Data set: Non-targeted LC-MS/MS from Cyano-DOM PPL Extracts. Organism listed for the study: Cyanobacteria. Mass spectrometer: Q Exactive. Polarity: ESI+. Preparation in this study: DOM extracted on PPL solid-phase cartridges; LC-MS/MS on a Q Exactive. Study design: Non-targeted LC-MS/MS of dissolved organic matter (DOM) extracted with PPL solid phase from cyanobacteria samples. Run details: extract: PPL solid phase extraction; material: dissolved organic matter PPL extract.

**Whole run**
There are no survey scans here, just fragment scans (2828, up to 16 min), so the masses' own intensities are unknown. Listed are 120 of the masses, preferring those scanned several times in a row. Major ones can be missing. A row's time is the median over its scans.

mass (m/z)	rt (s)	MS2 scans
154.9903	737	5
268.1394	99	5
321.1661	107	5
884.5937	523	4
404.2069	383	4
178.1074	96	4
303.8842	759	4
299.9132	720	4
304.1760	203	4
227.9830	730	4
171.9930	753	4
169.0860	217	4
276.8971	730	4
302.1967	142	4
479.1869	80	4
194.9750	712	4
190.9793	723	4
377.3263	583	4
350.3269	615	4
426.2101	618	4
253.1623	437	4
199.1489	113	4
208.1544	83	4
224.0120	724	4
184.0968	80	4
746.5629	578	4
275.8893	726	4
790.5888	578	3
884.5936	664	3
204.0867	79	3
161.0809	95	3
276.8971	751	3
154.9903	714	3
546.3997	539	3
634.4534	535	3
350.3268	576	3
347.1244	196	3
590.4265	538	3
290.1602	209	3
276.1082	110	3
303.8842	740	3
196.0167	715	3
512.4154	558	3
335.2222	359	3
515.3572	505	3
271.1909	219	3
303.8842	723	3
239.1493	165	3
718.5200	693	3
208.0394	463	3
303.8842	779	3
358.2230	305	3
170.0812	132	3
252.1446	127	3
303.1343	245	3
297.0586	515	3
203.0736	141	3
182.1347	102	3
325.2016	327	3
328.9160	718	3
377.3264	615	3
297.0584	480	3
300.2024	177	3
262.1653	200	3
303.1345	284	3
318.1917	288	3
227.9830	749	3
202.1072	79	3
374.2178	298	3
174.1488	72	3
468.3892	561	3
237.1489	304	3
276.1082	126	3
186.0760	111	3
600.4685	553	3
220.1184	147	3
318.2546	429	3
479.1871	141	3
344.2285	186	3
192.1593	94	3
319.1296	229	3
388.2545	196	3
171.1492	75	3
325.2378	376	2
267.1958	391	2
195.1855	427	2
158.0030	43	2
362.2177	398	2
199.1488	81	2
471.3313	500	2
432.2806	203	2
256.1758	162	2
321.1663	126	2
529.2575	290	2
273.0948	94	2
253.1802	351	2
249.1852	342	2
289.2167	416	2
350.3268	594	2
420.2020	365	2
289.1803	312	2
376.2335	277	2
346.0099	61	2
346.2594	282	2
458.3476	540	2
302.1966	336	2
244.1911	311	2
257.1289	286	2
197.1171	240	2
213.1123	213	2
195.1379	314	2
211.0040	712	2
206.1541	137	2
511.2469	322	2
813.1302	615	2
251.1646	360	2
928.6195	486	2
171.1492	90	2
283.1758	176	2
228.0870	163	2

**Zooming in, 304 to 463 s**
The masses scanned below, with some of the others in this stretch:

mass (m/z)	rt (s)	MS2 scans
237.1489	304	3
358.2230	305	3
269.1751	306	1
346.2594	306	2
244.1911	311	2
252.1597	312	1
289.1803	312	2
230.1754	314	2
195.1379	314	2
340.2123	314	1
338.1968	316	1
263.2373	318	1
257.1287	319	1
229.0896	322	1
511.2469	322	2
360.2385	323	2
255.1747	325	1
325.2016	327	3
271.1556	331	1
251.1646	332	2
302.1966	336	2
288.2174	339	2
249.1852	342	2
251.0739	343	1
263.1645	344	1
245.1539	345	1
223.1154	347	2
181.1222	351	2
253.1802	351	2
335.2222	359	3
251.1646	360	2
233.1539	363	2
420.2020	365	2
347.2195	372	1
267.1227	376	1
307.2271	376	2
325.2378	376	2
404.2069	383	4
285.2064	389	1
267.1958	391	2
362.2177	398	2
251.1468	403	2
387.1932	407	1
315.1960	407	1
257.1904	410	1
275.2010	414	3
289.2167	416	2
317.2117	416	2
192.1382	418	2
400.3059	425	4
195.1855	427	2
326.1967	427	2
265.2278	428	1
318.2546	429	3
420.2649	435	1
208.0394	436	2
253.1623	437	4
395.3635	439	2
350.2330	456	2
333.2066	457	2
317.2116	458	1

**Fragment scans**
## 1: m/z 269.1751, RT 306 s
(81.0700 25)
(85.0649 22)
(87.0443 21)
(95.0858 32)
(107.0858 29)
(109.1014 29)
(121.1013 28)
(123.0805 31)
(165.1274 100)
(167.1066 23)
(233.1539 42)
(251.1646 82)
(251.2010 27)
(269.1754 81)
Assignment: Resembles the [M+H-H2O]+ spectrum of Dihydroartemisinin (CC1CCC2C(C)C(O)OC3OC4(C)CCC1C32OO4, m/z 267.1591); the precursor differs by +H2. That gives C15H25O4+. The scaffold is a hypothesis.
Peaks:
  81.0700 C6H9+
  85.0649 C5H9O+
  95.0858 C7H11+
  107.0858 C8H11+
  109.1014 C8H13+
  121.1013 C9H13+
  123.0805 C8H11O+
  165.1274 C11H17O+
  233.1539 C15H21O2+ loss of 2 H2O
  251.1646 C15H23O3+ loss of H2O
  269.1754 C15H25O4+ (precursor)

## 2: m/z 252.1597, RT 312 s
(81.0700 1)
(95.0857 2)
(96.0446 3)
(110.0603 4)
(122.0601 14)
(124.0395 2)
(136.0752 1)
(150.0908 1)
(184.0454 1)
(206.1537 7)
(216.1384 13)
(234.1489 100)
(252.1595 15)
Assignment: Ion C14H22NO3+, likely [M+H]+ of C14H21NO3; structure open.
Peaks:
  110.0603 C6H8NO+
  122.0601 C7H8NO+
  206.1537 C13H20NO+ loss of CH2O2
  216.1384 C14H18NO+ loss of 2 H2O
  234.1489 C14H20NO2+ loss of H2O
  252.1595 C14H22NO3+ (precursor)

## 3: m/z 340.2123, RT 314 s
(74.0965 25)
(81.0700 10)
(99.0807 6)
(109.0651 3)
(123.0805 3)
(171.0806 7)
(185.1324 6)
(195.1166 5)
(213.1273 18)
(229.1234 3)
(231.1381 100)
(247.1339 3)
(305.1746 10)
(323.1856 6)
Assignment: The ion is C18H30NO5+.
Peaks:
  81.0700 C6H9+
  99.0807 C6H11O+
  171.0806 C12H11O+
  185.1324 C14H17+
  195.1166 C15H15+
  213.1273 C15H17O+
  231.1381 C15H19O2+
  305.1746 C18H25O4+ loss of H2O + NH3
  323.1856 C18H27O5+ loss of NH3

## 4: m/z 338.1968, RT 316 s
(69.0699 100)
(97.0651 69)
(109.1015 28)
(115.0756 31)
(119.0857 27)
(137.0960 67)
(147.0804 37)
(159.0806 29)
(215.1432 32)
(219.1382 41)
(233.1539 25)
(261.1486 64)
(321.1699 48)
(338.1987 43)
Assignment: The ion is C18H28NO5+.
Peaks:
  69.0699 C5H9+
  97.0651 C6H9O+
  109.1015 C8H13+
  115.0756 C6H11O2+
  119.0857 C9H11+
  137.0960 C9H13O+
  147.0804 C10H11O+
  159.0806 C11H11O+
  215.1432 C15H19O+
  219.1382 C14H19O2+
  233.1539 C15H21O2+
  261.1486 C16H21O3+ loss of C2H7NO2
  321.1699 C18H25O5+ loss of NH3
  338.1987 C18H28NO5+ (precursor)

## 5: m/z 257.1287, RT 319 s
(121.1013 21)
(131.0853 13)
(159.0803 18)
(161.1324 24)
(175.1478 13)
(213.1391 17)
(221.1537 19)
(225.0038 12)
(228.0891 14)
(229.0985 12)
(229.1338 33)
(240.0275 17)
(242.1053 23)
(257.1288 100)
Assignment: Ion formula probably C15H17N2O2+.
Peaks:
  121.1013 C9H13+
  131.0853 C10H11+
  159.0803 C11H11O+ loss of C4H6N2O
  161.1324 C12H17+ loss of C3N2O2
  213.1391 C14H17N2+ loss of CO2
  228.0891 C13H12N2O2+•
  229.0985 C13H13N2O2+ loss of C2H4
  229.1338 C14H17N2O+ loss of CO
  242.1053 C14H14N2O2+•
  257.1288 C15H17N2O2+ (precursor)

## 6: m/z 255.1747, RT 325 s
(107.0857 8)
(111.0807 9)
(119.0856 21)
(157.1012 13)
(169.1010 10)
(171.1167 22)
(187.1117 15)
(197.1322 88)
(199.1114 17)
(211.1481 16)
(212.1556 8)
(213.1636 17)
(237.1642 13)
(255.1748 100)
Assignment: The ion is C18H23O+.
Peaks:
  107.0857 C8H11+
  111.0807 C7H11O+
  119.0856 C9H11+
  157.1012 C12H13+ loss of C6H10O
  169.1010 C13H13+ loss of C5H10O
  171.1167 C13H15+ loss of C5H8O
  187.1117 C13H15O+ loss of C5H8
  197.1322 C15H17+ loss of C3H6O
  199.1114 C14H15O+ loss of C4H8
  211.1481 C16H19+ loss of C2H4O
  213.1636 C16H21+ loss of C2H2O
  237.1642 C18H21+ loss of H2O
  255.1748 C18H23O+ (precursor)

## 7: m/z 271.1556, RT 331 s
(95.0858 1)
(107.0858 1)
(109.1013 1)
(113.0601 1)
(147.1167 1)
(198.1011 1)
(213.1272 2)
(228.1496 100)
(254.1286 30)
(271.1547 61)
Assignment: Ion C15H19N4O+, likely [M+H]+ of C15H18N4O; structure open.
Peaks:
  228.1496 C14H18N3+ loss of HNCO
  254.1286 C15H16N3O+ loss of NH3
  271.1547 C15H19N4O+ (precursor)

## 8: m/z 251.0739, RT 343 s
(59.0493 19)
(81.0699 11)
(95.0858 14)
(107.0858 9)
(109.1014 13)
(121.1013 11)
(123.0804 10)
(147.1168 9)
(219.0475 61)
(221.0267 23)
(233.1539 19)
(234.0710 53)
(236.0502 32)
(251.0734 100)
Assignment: Ion C13H15O3S+, likely [M+H]+ of C13H14O3S; structure open.
Ranked candidates for C13H14O3S [M+H]+:
  Dichocetide B, COc1cc([S+](C)[O-])c(OC)c2ccccc12 (34%)
  none of these (66%)
Peaks:
  59.0493 C3H7O+
  81.0699 C6H9+
  95.0858 C7H11+
  107.0858 C8H11+
  121.1013 C9H13+
  123.0804 C8H11O+
  147.1168 C11H15+
  219.0475 C12H11O2S+ loss of CH4O
  221.0267 C11H9O3S+ loss of C2H6
  234.0710 C13H14O2S+•
  236.0502 C12H12O3S+•
  251.0734 C13H15O3S+ (precursor)

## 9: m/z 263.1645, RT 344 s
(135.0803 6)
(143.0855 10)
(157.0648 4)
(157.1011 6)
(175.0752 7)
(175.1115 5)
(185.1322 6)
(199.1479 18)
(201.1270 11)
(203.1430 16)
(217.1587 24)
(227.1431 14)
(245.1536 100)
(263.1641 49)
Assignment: The ion is C16H23O3+.
Peaks:
  135.0803 C9H11O+
  143.0855 C11H11+
  157.1011 C12H13+
  175.0752 C11H11O2+ loss of C5H12O
  175.1115 C12H15O+ loss of C4H8O2
  185.1322 C14H17+ loss of C2H6O3
  199.1479 C15H19+ loss of CH2O2 + H2O
  201.1270 C14H17O+ loss of C2H6O2
  203.1430 C14H19O+ loss of C2H4O2
  217.1587 C15H21O+ loss of CH2O2
  227.1431 C16H19O+ loss of 2 H2O
  245.1536 C16H21O2+ loss of H2O
  263.1641 C16H23O3+ (precursor)

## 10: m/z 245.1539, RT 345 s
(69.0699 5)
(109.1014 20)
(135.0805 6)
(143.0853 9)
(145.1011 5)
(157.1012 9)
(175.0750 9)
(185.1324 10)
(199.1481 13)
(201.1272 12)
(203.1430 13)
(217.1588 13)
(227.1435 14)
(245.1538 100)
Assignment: The ion is C16H21O2+.
Peaks:
  69.0699 C5H9+
  109.1014 C8H13+
  135.0805 C9H11O+
  143.0853 C11H11+
  145.1011 C11H13+
  157.1012 C12H13+ loss of C4H8O2
  175.0750 C11H11O2+ loss of C5H10
  185.1324 C14H17+ loss of C2H4O2
  199.1481 C15H19+ loss of CH2O2
  201.1272 C14H17O+ loss of C2H4O
  203.1430 C14H19O+ loss of C2H2O
  217.1588 C15H21O+ loss of CO
  227.1435 C16H19O+ loss of H2O
  245.1538 C16H21O2+ (precursor)

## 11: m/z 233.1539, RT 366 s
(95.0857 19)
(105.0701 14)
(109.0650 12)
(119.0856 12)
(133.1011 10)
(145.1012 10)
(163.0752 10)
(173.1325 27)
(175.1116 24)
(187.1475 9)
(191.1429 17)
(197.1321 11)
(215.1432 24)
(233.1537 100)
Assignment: The ion is C15H21O2+.
Peaks:
  95.0857 C7H11+
  105.0701 C8H9+
  109.0650 C7H9O+
  119.0856 C9H11+
  133.1011 C10H13+
  145.1012 C11H13+ loss of C4H8O2
  163.0752 C10H11O2+ loss of C5H10
  173.1325 C13H17+ loss of C2H4O2
  175.1116 C12H15O+ loss of C3H6O
  187.1475 C14H19+ loss of CH2O2
  191.1429 C13H19O+ loss of C2H2O
  197.1321 C15H17+ loss of 2 H2O
  215.1432 C15H19O+ loss of H2O
  233.1537 C15H21O2+ (precursor)

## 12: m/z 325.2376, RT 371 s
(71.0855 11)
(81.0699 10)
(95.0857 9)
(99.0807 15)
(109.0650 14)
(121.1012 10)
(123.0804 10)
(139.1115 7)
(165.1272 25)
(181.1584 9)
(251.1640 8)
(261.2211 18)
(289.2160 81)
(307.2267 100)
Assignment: Level 3: related to FA 18:2;O, with +CO (+27.9949 Da). Likely C19H32O4, observed as [M+H]+. The link is tentative.
Peaks:
  81.0699 C6H9+
  95.0857 C7H11+
  99.0807 C6H11O+
  109.0650 C7H9O+
  121.1012 C9H13+
  123.0804 C8H11O+
  139.1115 C9H15O+
  165.1272 C11H17O+
  181.1584 C12H21O+
  251.1640 C15H23O3+ loss of C4H10O
  261.2211 C18H29O+ loss of CH2O2 + H2O
  289.2160 C19H29O2+ loss of 2 H2O
  307.2267 C19H31O3+ loss of H2O

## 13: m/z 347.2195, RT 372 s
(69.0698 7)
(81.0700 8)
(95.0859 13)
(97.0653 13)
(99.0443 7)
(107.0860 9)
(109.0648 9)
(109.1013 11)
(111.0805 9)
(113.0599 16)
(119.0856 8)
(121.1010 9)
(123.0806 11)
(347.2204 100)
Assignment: Comes out with scan 12, and the two masses fit one molecule, C19H32O4, as [M+H]+ there and [M+Na]+ here. The ion is then C19H32NaO4+.
Peaks:
  69.0698 C5H9+
  81.0700 C6H9+
  95.0859 C7H11+
  97.0653 C6H9O+
  99.0443 C5H7O2+
  107.0860 C8H11+
  109.0648 C7H9O+
  109.1013 C8H13+
  111.0805 C7H11O+
  113.0599 C6H9O2+
  119.0856 C9H11+
  121.1010 C9H13+
  123.0806 C8H11O+
  347.2204 C19H32NaO4+ (precursor)

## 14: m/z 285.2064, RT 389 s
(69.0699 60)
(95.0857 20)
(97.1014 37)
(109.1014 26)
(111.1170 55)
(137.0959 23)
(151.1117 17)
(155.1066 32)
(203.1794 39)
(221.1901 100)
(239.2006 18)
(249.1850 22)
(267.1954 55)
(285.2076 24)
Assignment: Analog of Dodecanedioic acid (O=C(O)CCCCCCCCCCC(=O)O); mass difference +54.0470, +C4H6. Ion C16H29O4+, neutral C16H28O4. The formula is firmer than the structure.
Peaks:
  69.0699 C5H9+
  95.0857 C7H11+
  97.1014 C7H13+
  109.1014 C8H13+
  111.1170 C8H15+
  137.0959 C9H13O+
  151.1117 C10H15O+
  155.1066 C9H15O2+
  203.1794 C15H23+
  221.1901 C15H25O+ loss of CH2O2 + H2O
  239.2006 C15H27O2+ loss of CH2O2
  249.1850 C16H25O2+ loss of 2 H2O
  267.1954 C16H27O3+ loss of H2O
  285.2076 C16H29O4+ (precursor)

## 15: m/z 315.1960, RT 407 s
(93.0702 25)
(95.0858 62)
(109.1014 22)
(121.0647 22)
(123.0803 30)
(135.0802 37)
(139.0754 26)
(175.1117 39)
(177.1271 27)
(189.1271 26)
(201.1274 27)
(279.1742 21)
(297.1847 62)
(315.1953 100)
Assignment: The ion is C20H27O3+.
Peaks:
  93.0702 C7H9+
  95.0858 C7H11+
  109.1014 C8H13+
  121.0647 C8H9O+
  123.0803 C8H11O+
  135.0802 C9H11O+
  139.0754 C8H11O2+
  175.1117 C12H15O+
  177.1271 C12H17O+
  189.1271 C13H17O+
  201.1274 C14H17O+
  279.1742 C20H23O+ loss of 2 H2O
  297.1847 C20H25O2+ loss of H2O
  315.1953 C20H27O3+ (precursor)

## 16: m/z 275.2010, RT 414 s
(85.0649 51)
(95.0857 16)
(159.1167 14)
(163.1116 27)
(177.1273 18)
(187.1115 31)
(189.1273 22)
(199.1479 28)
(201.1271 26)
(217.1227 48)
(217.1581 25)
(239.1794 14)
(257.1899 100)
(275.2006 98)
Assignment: The ion is C18H27O2+.
Peaks:
  85.0649 C5H9O+
  95.0857 C7H11+
  159.1167 C12H15+
  163.1116 C11H15O+
  177.1273 C12H17O+ loss of C6H10O
  187.1115 C13H15O+ loss of C5H12O
  189.1273 C13H17O+ loss of C5H10O
  199.1479 C15H19+ loss of C3H8O2
  201.1271 C14H17O+ loss of C4H10O
  217.1227 C14H17O2+ loss of C4H10
  217.1581 C15H21O+ loss of C3H6O
  239.1794 C18H23+ loss of 2 H2O
  257.1899 C18H25O+ loss of H2O
  275.2006 C18H27O2+ (precursor)

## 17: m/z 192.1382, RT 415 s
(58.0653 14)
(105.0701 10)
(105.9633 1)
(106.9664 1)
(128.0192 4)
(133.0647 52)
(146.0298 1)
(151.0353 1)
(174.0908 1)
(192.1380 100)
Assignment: The ion is C12H18NO+.
Peaks:
  58.0653 C3H8N+
  105.0701 C8H9+ loss of C4H9NO
  133.0647 C9H9O+ loss of C3H9N
  192.1380 C12H18NO+ (precursor)

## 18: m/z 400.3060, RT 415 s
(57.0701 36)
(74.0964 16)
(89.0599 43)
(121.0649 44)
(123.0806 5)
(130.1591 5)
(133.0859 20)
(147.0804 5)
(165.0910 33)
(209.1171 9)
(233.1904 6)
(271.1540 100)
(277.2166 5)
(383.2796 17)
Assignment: The ion is C22H42NO5+. Likely class: Benzene and substituted derivatives.
Peaks:
  57.0701 C4H9+
  121.0649 C8H9O+
  123.0806 C8H11O+
  147.0804 C10H11O+
  165.0910 C10H13O2+
  209.1171 C12H17O3+
  271.1540 C14H23O5+
  383.2796 C22H39O5+ loss of NH3

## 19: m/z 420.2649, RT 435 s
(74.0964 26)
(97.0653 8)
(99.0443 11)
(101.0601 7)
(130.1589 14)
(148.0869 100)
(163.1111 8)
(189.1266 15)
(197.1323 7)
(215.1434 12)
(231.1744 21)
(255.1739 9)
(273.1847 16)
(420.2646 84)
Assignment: Formula candidates: C26H34N3O2+ 0.53. If right, neutral C26H33N3O2, [M+H]+. Under C26H34N3O2+: peaks explained: 273.1847 C18H25O2+, 255.1739 C18H23O+, 231.1744 C16H23O+, 215.1434 C15H19O+, 197.1323 C15H17+, 189.1266 C13H17O+, 163.1111 C11H15O+, 148.0869 C8H10N3+, 130.1589 C8H20N+, 101.0601 C5H9O2+, 99.0443 C5H7O2+, 97.0653 C6H9O+, 74.0964 C4H12N+.

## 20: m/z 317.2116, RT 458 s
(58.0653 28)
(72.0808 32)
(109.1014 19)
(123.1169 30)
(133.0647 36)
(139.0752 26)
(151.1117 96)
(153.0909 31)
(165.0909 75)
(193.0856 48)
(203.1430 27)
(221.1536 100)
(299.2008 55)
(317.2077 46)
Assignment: Ion C20H29O3+, likely [M+H]+ of C20H28O3; structure open.
Ranked candidates for C20H28O3 [M+H]+:
  CC(C=CC=C(C)CC(=O)C1=C(C)CCCC1(C)C)=CC(=O)O (16%)
  CC1=CC(=O)C2C(C)(C)CCCC2(C)C12CCC1(C=COC1)O2 (7%)
  none of these (77%)
Peaks:
  109.1014 C8H13+
  123.1169 C9H15+
  133.0647 C9H9O+
  139.0752 C8H11O2+
  151.1117 C10H15O+
  153.0909 C9H13O2+
  165.0909 C10H13O2+
  193.0856 C11H13O3+
  203.1430 C14H19O+
  221.1536 C14H21O2+ loss of C6H8O
  299.2008 C20H27O2+ loss of H2O
  317.2077 C20H29O3+ (precursor)

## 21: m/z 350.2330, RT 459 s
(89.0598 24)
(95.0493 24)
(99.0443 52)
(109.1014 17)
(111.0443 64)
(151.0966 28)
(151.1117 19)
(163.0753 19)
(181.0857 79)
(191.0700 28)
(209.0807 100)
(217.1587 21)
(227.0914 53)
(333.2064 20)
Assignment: Ion C20H32NO4+, likely [M+NH4]+ of C20H28O4; structure open.
Peaks:
  95.0493 C6H7O+
  99.0443 C5H7O2+
  109.1014 C8H13+
  111.0443 C6H7O2+
  151.0966 C6H15O4+
  151.1117 C10H15O+
  163.0753 C10H11O2+
  181.0857 C10H13O3+
  191.0700 C11H11O3+
  209.0807 C11H13O4+
  217.1587 C15H21O+
  333.2064 C20H29O4+ loss of NH3

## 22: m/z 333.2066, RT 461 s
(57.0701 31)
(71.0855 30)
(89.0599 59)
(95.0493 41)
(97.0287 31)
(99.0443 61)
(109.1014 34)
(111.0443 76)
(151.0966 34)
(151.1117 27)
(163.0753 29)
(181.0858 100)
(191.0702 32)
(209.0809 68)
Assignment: Appears at about the same time as scan 21, and together they fit one molecule, C20H28O4, as [M+NH4]+ there and [M+H]+ here. So this ion is probably C20H29O4+.
Peaks:
  57.0701 C4H9+
  71.0855 C5H11+
  95.0493 C6H7O+
  97.0287 C5H5O2+
  99.0443 C5H7O2+
  109.1014 C8H13+
  111.0443 C6H7O2+
  151.0966 C6H15O4+
  151.1117 C10H15O+
  163.0753 C10H11O2+
  181.0858 C10H13O3+
  191.0702 C11H11O3+
  209.0809 C11H13O4+

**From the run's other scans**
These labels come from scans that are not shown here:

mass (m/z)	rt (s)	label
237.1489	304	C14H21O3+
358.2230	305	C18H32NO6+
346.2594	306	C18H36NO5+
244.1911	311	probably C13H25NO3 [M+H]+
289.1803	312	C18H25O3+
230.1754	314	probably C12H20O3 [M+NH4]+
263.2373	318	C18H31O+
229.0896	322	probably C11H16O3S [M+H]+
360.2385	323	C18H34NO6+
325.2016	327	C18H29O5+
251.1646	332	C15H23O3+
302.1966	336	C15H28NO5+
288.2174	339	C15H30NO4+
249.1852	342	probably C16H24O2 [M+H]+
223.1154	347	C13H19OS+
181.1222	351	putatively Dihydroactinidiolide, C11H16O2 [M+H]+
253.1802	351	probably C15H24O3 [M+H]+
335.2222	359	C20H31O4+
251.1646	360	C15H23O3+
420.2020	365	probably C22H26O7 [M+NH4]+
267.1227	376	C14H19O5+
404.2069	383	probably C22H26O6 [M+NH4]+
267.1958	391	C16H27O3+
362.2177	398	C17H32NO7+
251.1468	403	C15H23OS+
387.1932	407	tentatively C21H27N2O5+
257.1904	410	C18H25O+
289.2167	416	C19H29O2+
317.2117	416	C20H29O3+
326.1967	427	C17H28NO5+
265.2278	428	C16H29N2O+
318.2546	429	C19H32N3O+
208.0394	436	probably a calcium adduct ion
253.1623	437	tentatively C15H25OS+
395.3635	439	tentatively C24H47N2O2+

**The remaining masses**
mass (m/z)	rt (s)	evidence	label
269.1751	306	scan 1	C15H25O4+
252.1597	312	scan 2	probably C14H21NO3 [M+H]+
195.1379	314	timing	probably [M+H-H2O]+ of the molecule that gives 230.1754 (C12H20O3)
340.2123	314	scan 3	C18H30NO5+
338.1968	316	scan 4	C18H28NO5+
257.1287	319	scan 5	tentatively C15H17N2O2+
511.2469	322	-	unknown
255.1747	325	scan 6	C18H23O+
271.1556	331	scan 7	probably C15H18N4O [M+H]+
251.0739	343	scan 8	probably C13H14O3S [M+H]+
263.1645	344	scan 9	C16H23O3+
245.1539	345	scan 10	C16H21O2+
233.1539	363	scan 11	C15H21O2+
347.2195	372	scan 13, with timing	probably [M+Na]+ of the molecule that gives 325.2378 (C19H32O4)
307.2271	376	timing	probably [M+H-H2O]+ of the molecule that gives 325.2378 (C19H32O4)
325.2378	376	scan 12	probably C19H32O4 [M+H]+
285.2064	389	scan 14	C16H29O4+
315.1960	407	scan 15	C20H27O3+
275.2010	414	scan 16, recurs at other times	C18H27O2+ (perhaps background, or a peak's tail)
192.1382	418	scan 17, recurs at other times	C12H18NO+ (perhaps background, or a peak's tail)
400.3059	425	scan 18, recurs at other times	C22H42NO5+ (perhaps background, or a peak's tail)
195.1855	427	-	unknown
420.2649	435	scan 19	unknown
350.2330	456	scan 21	probably C20H28O4 [M+NH4]+
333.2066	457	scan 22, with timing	probably [M+H]+ of the molecule that gives 350.2330 (C20H28O4)
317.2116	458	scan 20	probably C20H28O3 [M+H]+

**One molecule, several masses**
- At 314 s, 2 masses probably come from one molecule, C12H20O3: 230.1754 [M+NH4]+ and 195.1379 [M+H-H2O]+.
- At 376 s, 3 masses probably come from one molecule, C19H32O4: 325.2378 [M+H]+, 347.2195 [M+Na]+ and 307.2271 [M+H-H2O]+.
- At 456 s, 2 masses probably come from one molecule, C20H28O4: 350.2330 [M+NH4]+ and 333.2066 [M+H]+.